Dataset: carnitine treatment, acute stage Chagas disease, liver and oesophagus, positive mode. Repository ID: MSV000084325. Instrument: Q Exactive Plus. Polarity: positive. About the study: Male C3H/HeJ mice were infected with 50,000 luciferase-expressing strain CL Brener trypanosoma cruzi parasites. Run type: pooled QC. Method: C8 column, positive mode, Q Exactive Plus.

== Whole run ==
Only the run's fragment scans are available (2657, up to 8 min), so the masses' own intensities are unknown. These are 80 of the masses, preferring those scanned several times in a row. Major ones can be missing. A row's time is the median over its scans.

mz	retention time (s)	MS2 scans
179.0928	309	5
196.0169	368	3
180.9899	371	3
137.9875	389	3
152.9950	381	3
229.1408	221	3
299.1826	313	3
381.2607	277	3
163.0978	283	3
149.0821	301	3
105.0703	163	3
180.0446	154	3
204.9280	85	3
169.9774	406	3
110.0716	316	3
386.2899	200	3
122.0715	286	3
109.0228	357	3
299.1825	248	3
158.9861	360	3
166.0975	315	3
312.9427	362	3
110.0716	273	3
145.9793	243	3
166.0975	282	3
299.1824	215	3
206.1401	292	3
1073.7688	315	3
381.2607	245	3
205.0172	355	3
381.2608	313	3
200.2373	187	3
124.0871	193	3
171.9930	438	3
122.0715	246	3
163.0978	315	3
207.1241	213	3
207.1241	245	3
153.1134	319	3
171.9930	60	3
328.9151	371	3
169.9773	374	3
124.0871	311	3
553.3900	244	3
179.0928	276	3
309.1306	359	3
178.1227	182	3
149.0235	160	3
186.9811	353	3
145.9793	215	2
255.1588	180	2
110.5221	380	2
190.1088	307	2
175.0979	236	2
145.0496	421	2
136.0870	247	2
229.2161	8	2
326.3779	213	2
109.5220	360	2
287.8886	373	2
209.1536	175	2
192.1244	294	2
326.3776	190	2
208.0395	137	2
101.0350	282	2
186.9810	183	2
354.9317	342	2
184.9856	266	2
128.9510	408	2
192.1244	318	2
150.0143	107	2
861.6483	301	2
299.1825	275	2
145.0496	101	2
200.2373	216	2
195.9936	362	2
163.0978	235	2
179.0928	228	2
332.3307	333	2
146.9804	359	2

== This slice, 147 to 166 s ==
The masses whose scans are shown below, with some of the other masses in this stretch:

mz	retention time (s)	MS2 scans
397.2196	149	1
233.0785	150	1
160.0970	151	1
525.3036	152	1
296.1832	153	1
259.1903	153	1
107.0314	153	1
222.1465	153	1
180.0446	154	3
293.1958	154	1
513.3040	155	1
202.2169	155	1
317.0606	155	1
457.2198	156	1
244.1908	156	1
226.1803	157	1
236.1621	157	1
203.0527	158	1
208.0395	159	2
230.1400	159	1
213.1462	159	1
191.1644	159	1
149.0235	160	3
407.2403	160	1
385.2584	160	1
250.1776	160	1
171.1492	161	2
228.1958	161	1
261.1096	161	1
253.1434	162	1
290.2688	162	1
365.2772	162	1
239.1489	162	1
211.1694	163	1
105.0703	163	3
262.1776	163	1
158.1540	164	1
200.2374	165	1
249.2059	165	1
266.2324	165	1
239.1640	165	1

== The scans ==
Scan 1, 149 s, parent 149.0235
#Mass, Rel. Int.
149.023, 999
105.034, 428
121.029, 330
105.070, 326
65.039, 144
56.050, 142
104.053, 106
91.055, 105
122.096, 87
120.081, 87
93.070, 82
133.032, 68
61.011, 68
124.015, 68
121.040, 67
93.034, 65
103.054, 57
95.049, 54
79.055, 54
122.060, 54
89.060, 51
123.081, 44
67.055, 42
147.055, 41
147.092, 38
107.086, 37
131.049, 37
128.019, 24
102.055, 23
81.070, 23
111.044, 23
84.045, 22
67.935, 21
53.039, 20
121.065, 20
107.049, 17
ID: Losses from the precursor: CO to 121.029, CO2 to 105.034. Fragments with one fitting formula: 102.055 C4H8NO2+, 93.034 C6H5O+, 84.045 C4H6NO+.

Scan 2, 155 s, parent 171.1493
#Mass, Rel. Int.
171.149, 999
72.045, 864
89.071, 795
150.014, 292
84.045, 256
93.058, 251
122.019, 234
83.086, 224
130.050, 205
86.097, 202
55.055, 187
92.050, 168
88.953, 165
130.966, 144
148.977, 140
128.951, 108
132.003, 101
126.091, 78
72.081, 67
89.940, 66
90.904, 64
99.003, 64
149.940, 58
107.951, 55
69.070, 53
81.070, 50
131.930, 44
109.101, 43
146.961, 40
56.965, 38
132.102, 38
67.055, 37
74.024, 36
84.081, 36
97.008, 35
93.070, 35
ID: Tentatively 3-Cyclohexyl-1,1-dimethylurea, CN(C)C(=O)NC1CCCCC1 (C9H18N2O, [M+H]+).
Peaks: 55.055 = C4H7+ (C5H12N2O lost) | 67.055 = C5H7+ (C4H12N2O lost) | 69.070 = C5H9+ (C4H10N2O lost) | 72.045 = C3H6NO+ (C6H13N lost) | 72.081 = C4H10N+ (C5H9NO lost) | 81.070 = C6H9+ (C3H10N2O lost) | 83.086 = C6H11+ (C3H8N2O lost) | 84.045 = C4H6NO+ (C5H13N lost) | 84.081 = C5H10N+ (C4H9NO lost) | 86.097 = C5H12N+ (C4H7NO lost) | 89.071 = C3H9N2O+ (C6H10 lost) | 92.050 = C6H6N+ | 93.058 = C6H7N+• | 93.070 = C7H9+ | 109.101 = C8H13+ (CH6N2O lost) | 126.091 = C7H12NO+ (C2H7N lost) | 171.149 = C9H19N2O+ (precursor)
Possible structures for C9H18N2O [M+H]+ (probability): 3-Cyclohexyl-1,1-dimethylurea, CN(C)C(=O)NC1CCCCC1, p=0.59 | none of these, p=0.41

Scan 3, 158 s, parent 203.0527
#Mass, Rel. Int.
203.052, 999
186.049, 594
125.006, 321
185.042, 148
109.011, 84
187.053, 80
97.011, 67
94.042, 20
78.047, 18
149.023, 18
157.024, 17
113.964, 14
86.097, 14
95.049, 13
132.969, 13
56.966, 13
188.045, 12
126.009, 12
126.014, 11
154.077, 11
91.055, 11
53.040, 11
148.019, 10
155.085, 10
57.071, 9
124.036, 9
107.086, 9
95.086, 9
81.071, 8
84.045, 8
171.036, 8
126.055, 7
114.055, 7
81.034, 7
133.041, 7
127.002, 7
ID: Tentatively Diphenylsulfoxide, [O-][S+](c1ccccc1)c1ccccc1 (C12H10OS, [M+H]+). Class: Benzene and substituted derivatives.
Peaks: 97.011 = C5H5S+ (C7H6O lost) | 109.011 = C6H5S+ (C6H6O lost) | 125.006 = C6H5OS+ (C6H6 lost) | 185.042 = C12H9S+ (H2O lost) | 186.049 = C12H10S+• | 203.052 = C12H11OS+ (precursor)
Possible structures for C12H10OS [M+H]+ (probability): Diphenylsulfoxide, [O-][S+](c1ccccc1)c1ccccc1, p=0.64 | none of these, p=0.36

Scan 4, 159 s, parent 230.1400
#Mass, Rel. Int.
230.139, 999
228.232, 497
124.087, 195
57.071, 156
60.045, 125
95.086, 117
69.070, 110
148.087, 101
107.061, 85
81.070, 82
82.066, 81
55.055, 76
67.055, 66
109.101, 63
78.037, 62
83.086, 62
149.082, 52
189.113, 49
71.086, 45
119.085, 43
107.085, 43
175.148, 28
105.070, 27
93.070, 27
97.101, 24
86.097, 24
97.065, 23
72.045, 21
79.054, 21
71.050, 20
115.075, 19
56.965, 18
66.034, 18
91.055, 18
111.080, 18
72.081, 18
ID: Likely formula C12H15N5 ([M+H]+, ion C12H16N5+). Class: Diazines.
Peaks: 55.055 = C4H7+ (C8H9N5 lost) | 57.071 = C4H9+ (C8H7N5 lost) | 67.055 = C5H7+ (C7H9N5 lost) | 69.070 = C5H9+ (C7H7N5 lost) | 71.086 = C5H11+ (C7H5N5 lost) | 79.054 = C6H7+ (C6H9N5 lost) | 81.070 = C6H9+ (C6H7N5 lost) | 82.066 = C5H8N+ (C7H8N4 lost) | 83.086 = C6H11+ (C6H5N5 lost) | 86.097 = C5H12N+ (C7H4N4 lost) | 93.070 = C7H9+ (C5H7N5 lost) | 95.086 = C7H11+ (C5H5N5 lost) | 97.101 = C7H13+ (C5H3N5 lost) | 105.070 = C8H9+ (C4H7N5 lost) | 107.061 = C6H7N2+ (C6H9N3 lost) | 107.085 = C8H11+ (C4H5N5 lost) | 109.101 = C8H13+ (C4H3N5 lost) | 119.085 = C9H11+ (C3H5N5 lost) | 124.087 = C6H10N3+ (C6H6N2 lost) | 148.087 = C8H10N3+ (C4H6N2 lost) | 149.082 = C7H9N4+ (C5H7N lost) | 230.139 = C12H16N5+ (precursor)
Possible structures for C12H15N5 [M+H]+ (probability): Cc1cc(Nc2cc(C)nc(C)n2)nc(C)n1, p=0.28 | Cc1cc(C)nc(Nc2nc(C)cc(C)n2)n1, p=0.09 | none of these, p=0.63

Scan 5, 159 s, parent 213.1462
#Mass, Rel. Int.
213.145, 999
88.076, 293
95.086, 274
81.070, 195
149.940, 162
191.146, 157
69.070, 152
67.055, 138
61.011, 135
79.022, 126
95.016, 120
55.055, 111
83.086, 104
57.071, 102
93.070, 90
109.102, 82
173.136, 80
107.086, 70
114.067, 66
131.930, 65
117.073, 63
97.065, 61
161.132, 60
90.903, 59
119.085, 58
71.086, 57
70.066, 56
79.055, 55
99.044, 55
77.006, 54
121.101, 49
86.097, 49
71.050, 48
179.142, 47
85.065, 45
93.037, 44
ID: Fragments with one fitting formula: 121.101 C9H13+, 71.086 C5H11+, 57.071 C4H9+.

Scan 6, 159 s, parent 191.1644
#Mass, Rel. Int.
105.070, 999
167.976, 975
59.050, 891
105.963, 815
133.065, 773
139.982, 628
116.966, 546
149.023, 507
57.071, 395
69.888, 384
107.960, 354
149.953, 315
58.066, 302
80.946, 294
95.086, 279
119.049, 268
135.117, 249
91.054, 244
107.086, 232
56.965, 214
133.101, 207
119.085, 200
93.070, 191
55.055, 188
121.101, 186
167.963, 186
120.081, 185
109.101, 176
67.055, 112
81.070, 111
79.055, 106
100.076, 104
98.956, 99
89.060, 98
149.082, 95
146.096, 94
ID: Fragments with one fitting formula: 89.060 C4H9O2+, 59.050 C3H7O+, 57.071 C4H9+.

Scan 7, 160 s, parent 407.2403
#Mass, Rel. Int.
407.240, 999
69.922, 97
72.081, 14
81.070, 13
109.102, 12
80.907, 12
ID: Ion formula probably C21H36NaO6+. A better scan would help confirm this.

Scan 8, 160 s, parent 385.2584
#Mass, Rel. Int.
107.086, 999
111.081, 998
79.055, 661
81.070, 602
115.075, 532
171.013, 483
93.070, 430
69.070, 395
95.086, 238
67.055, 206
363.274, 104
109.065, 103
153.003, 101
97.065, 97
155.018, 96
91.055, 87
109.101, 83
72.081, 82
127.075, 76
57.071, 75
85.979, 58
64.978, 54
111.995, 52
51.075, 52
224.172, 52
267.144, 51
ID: Ion formula C21H37O6+; adduct and structure open.
Peaks: 57.071 = C4H9+ | 67.055 = C5H7+ | 69.070 = C5H9+ | 79.055 = C6H7+ | 81.070 = C6H9+ | 91.055 = C7H7+ | 93.070 = C7H9+ | 95.086 = C7H11+ | 97.065 = C6H9O+ | 107.086 = C8H11+ | 109.065 = C7H9O+ | 109.101 = C8H13+ | 111.081 = C7H11O+ | 115.075 = C6H11O2+ | 127.075 = C7H11O2+

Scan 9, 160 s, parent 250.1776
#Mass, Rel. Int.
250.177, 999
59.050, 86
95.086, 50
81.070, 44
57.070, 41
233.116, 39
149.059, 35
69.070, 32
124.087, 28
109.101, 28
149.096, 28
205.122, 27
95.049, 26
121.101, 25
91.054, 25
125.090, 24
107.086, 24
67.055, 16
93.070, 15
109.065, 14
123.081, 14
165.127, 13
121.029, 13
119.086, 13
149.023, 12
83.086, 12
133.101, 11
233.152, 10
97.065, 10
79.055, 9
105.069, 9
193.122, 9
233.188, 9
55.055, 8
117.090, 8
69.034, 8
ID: Ion formula C13H25NNaO2+; adduct and structure open. This ion alone may not settle the call.
Peaks: 55.055 = C4H7+ (C9H18NNaO2 lost) | 57.070 = C4H9+ (C9H16NNaO2 lost) | 59.050 = C3H7O+ (C10H18NNaO lost) | 67.055 = C5H7+ (C8H18NNaO2 lost) | 69.034 = C4H5O+ (C9H20NNaO lost) | 69.070 = C5H9+ (C8H16NNaO2 lost) | 79.055 = C6H7+ | 81.070 = C6H9+ (C7H16NNaO2 lost) | 83.086 = C6H11+ (C7H14NNaO2 lost) | 91.054 = C7H7+ | 93.070 = C7H9+ | 95.049 = C6H7O+ | 95.086 = C7H11+ (C6H14NNaO2 lost) | 97.065 = C6H9O+ (C7H16NNaO lost) | 105.069 = C8H9+ | 107.086 = C8H11+ | 109.065 = C7H9O+ | 109.101 = C8H13+ (C5H12NNaO2 lost) | 117.090 = C6H13O2+ (C7H12NNa lost) | 119.086 = C9H11+ | 121.101 = C9H13+ | 123.081 = C8H11O+ | 133.101 = C10H13+ | 149.096 = C10H13O+ | 165.127 = C11H17O+ | 233.152 = C13H22NaO2+ (NH3 lost) | 250.177 = C13H25NNaO2+ (precursor)

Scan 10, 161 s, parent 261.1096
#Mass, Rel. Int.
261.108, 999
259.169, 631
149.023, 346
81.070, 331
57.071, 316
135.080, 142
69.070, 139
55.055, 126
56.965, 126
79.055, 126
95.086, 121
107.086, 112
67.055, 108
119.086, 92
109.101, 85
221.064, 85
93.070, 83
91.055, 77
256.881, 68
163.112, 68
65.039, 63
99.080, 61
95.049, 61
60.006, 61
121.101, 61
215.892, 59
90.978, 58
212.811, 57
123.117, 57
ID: Ion formula C13H18NaO4+; adduct and structure open. This ion alone may not settle the call.
Peaks: 55.055 = C4H7+ | 57.071 = C4H9+ | 65.039 = C5H5+ (C8H13NaO4 lost) | 67.055 = C5H7+ (C8H11NaO4 lost) | 69.070 = C5H9+ (C8H9NaO4 lost) | 79.055 = C6H7+ (C7H11NaO4 lost) | 81.070 = C6H9+ (C7H9NaO4 lost) | 91.055 = C7H7+ (C6H11NaO4 lost) | 93.070 = C7H9+ (C6H9NaO4 lost) | 95.049 = C6H7O+ (C7H11NaO3 lost) | 95.086 = C7H11+ (C6H7NaO4 lost) | 99.080 = C6H11O+ (C7H7NaO3 lost) | 107.086 = C8H11+ (C5H7NaO4 lost) | 109.101 = C8H13+ (C5H5NaO4 lost) | 119.086 = C9H11+ (C4H7NaO4 lost) | 121.101 = C9H13+ (C4H5NaO4 lost) | 123.117 = C9H15+ (C4H3NaO4 lost) | 135.080 = C9H11O+ (C4H7NaO3 lost) | 149.023 = C8H5O3+ | 163.112 = C11H15O+ (C2H3NaO3 lost) | 261.108 = C13H18NaO4+ (precursor)

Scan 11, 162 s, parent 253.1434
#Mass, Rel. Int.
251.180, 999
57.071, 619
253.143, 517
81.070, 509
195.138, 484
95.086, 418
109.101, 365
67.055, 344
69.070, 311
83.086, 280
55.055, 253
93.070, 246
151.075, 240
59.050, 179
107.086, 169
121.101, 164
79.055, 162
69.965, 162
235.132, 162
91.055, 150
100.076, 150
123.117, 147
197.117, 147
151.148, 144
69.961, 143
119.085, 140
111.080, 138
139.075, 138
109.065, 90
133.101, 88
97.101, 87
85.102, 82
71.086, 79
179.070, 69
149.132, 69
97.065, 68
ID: Ion formula C14H21O4+; adduct and structure open. This ion alone may not settle the call.
Peaks: 55.055 = C4H7+ (C10H14O4 lost) | 57.071 = C4H9+ (C10H12O4 lost) | 59.050 = C3H7O+ (C11H14O3 lost) | 67.055 = C5H7+ (C9H14O4 lost) | 69.070 = C5H9+ (C9H12O4 lost) | 71.086 = C5H11+ (C9H10O4 lost) | 79.055 = C6H7+ (C8H14O4 lost) | 81.070 = C6H9+ (C8H12O4 lost) | 83.086 = C6H11+ (C8H10O4 lost) | 85.102 = C6H13+ (C8H8O4 lost) | 91.055 = C7H7+ (C7H14O4 lost) | 93.070 = C7H9+ (C7H12O4 lost) | 95.086 = C7H11+ (C7H10O4 lost) | 97.065 = C6H9O+ (C8H12O3 lost) | 97.101 = C7H13+ (C7H8O4 lost) | 107.086 = C8H11+ (C6H10O4 lost) | 109.065 = C7H9O+ (C7H12O3 lost) | 109.101 = C8H13+ (C6H8O4 lost) | 111.080 = C7H11O+ (C7H10O3 lost) | 119.085 = C9H11+ (C5H10O4 lost) | 121.101 = C9H13+ (C5H8O4 lost) | 123.117 = C9H15+ (C5H6O4 lost) | 133.101 = C10H13+ (C4H8O4 lost) | 139.075 = C8H11O2+ (C6H10O2 lost) | 149.132 = C11H17+ (C3H4O4 lost) | 151.075 = C9H11O2+ (C5H10O2 lost) | 151.148 = C11H19+ (C3H2O4 lost) | 179.070 = C10H11O3+ (C4H10O lost) | 195.138 = C12H19O2+ (C2H2O2 lost) | 197.117 = C11H17O3+ (C3H4O lost) | 235.132 = C14H19O3+ (H2O lost) | 253.143 = C14H21O4+ (precursor)

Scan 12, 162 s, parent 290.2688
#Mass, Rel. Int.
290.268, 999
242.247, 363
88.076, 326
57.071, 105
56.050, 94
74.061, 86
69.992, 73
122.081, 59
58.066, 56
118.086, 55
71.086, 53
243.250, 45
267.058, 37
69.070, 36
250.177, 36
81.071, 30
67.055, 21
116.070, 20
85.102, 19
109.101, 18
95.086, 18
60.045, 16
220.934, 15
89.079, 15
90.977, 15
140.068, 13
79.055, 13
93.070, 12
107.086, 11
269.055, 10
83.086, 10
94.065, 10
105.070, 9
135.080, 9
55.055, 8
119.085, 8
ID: Likely formula C16H35NO3 ([M+H]+, ion C16H36NO3+). Class: Organonitrogen compounds.
Peaks: 56.050 = C3H6N+ | 57.071 = C4H9+ | 58.066 = C3H8N+ | 60.045 = C2H6NO+ | 67.055 = C5H7+ | 69.070 = C5H9+ | 71.086 = C5H11+ | 74.061 = C3H8NO+ | 81.071 = C6H9+ | 85.102 = C6H13+ | 88.076 = C4H10NO+ | 95.086 = C7H11+ | 109.101 = C8H13+ | 116.070 = C5H10NO2+ | 118.086 = C5H12NO2+ (C11H24O lost) | 122.081 = C4H12NO3+ (C12H24 lost) | 242.247 = C15H32NO+ (CH4O2 lost) | 290.268 = C16H36NO3+ (precursor)
Possible structures for C16H35NO3 [M+H]+ (probability): N,N-bis(2-hydroxyethyl)dodecan-1-amine oxide, CCCCCCCCCCCC[N+]([O-])(CCO)CCO, p=0.49 | none of these, p=0.51

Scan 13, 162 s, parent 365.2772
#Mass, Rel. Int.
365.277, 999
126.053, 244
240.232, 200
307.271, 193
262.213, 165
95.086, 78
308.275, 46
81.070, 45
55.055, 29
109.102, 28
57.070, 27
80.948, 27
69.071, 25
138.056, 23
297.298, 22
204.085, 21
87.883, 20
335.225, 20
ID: Likely Lauramidopropyl betaine, CCCCCCCCCCCC(=O)NCCC[N+](C)(C)CC(=O)[O-] or a close isomer (C19H38N2O3, [M+Na]+). Class: Carboxylic acids and derivatives.
Peaks: 55.055 = C4H7+ | 57.070 = C4H9+ | 69.071 = C5H9+ | 81.070 = C6H9+ | 95.086 = C7H11+ | 109.102 = C8H13+ | 126.053 = C4H9NNaO2+ | 138.056 = C7H8NO2+ | 240.232 = C15H30NO+ (C4H8NNaO2 lost) | 307.271 = C17H36N2NaO+ (C2H2O2 lost) | 365.277 = C19H38N2NaO3+ (precursor)

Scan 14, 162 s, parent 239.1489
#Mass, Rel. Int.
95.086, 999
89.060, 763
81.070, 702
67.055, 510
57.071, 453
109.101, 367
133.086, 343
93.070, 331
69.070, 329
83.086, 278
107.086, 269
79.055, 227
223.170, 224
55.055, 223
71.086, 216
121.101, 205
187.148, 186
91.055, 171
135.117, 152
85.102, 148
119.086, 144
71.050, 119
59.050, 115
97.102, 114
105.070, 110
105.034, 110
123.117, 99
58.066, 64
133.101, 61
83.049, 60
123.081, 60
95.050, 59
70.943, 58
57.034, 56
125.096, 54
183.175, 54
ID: Ion formula probably C10H23O6+.
Peaks: 55.055 = C4H7+ | 57.034 = C3H5O+ | 57.071 = C4H9+ (C6H14O6 lost) | 59.050 = C3H7O+ (C7H16O5 lost) | 67.055 = C5H7+ | 69.070 = C5H9+ | 71.050 = C4H7O+ | 71.086 = C5H11+ (C5H12O6 lost) | 79.055 = C6H7+ | 81.070 = C6H9+ | 83.049 = C5H7O+ | 83.086 = C6H11+ | 85.102 = C6H13+ (C4H10O6 lost) | 89.060 = C4H9O2+ (C6H14O4 lost) | 91.055 = C7H7+ | 93.070 = C7H9+ | 95.050 = C6H7O+ | 95.086 = C7H11+ | 97.102 = C7H13+ | 105.034 = C7H5O+ | 105.070 = C8H9+ | 107.086 = C8H11+ | 109.101 = C8H13+ | 119.086 = C9H11+ | 121.101 = C9H13+ | 123.081 = C8H11O+ | 123.117 = C9H15+ | 125.096 = C8H13O+ | 133.086 = C6H13O3+ (C4H10O3 lost)

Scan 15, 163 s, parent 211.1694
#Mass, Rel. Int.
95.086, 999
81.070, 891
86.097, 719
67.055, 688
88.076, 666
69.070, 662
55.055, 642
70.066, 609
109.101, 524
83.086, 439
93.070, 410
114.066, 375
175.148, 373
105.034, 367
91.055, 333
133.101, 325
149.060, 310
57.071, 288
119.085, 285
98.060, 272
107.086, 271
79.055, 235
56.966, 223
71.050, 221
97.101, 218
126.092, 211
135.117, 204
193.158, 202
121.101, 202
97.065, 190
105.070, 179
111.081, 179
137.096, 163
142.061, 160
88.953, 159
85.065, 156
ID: Losses from the precursor: H2O to 193.158, 2 H2O to 175.148. Fragments with one fitting formula: 137.096 C9H13O+, 135.117 C10H15+, 121.101 C9H13+, 111.081 C7H11O+, 109.101 C8H13+, 107.086 C8H11+, 97.101 C7H13+, 97.065 C6H9O+, 95.086 C7H11+, 93.070 C7H9+, 85.065 C5H9O+, 83.086 C6H11+, 81.070 C6H9+, 79.055 C6H7+, 71.050 C4H7O+, 69.070 C5H9+, 67.055 C5H7+, 57.071 C4H9+, 55.055 C4H7+.

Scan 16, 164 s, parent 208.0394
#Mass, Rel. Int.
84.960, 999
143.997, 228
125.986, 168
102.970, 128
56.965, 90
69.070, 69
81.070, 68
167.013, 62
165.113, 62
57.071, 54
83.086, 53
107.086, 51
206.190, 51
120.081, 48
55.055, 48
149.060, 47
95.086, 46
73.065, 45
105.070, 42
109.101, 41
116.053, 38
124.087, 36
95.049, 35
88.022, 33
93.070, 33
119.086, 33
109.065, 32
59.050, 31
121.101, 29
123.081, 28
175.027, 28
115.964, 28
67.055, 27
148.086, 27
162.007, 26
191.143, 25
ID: Likely inorganic or metal-containing ion. A better scan would help confirm this.

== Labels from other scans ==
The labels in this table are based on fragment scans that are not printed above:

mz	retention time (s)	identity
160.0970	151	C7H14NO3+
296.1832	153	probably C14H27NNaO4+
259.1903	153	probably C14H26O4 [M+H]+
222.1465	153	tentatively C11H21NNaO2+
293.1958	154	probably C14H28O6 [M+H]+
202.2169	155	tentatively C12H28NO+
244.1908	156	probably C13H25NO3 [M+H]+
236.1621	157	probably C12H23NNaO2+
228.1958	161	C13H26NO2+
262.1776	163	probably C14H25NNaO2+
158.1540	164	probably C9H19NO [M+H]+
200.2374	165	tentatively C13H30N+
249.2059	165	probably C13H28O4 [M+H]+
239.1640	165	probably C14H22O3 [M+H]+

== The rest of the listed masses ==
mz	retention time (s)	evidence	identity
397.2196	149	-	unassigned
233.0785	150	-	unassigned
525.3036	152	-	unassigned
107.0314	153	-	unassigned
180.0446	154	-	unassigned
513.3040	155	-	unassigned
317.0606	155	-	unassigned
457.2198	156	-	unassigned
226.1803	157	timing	probably [M+H-H2O]+ of the molecule that gives 244.1908 (C13H25NO3)
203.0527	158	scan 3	tentatively Diphenylsulfoxide, C12H10OS [M+H]+, usually a lab contaminant
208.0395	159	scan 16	probably an inorganic or metal-containing ion
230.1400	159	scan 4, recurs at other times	probably C12H15N5 [M+H]+ (perhaps background, or a peak's tail)
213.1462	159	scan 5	unassigned
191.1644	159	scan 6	unassigned
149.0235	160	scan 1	unassigned
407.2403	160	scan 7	tentatively C21H36NaO6+
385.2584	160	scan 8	C21H37O6+
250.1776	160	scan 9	probably C13H25NNaO2+
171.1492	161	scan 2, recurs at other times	tentatively 3-Cyclohexyl-1,1-dimethylurea, C9H18N2O [M+H]+ (perhaps background, or a peak's tail)
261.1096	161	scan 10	probably C13H18NaO4+
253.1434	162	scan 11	probably C14H21O4+
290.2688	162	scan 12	probably C16H35NO3 [M+H]+
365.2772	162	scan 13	likely Lauramidopropyl betaine or an isomer, C19H38N2O3 [M+Na]+, usually a lab contaminant
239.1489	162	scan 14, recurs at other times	tentatively C10H23O6+ (perhaps background, or a peak's tail)
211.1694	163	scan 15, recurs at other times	unassigned (perhaps background, or a peak's tail)
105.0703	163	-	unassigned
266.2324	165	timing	probably [M+NH4]+ of the molecule that gives 249.2059 (C13H28O4)

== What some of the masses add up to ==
- At 156 s, 2 masses probably come from one molecule, C13H25NO3: 244.1908 [M+H]+ and 226.1803 [M+H-H2O]+.
- At 165 s, 2 masses probably come from one molecule, C13H28O4: 249.2059 [M+H]+ and 266.2324 [M+NH4]+.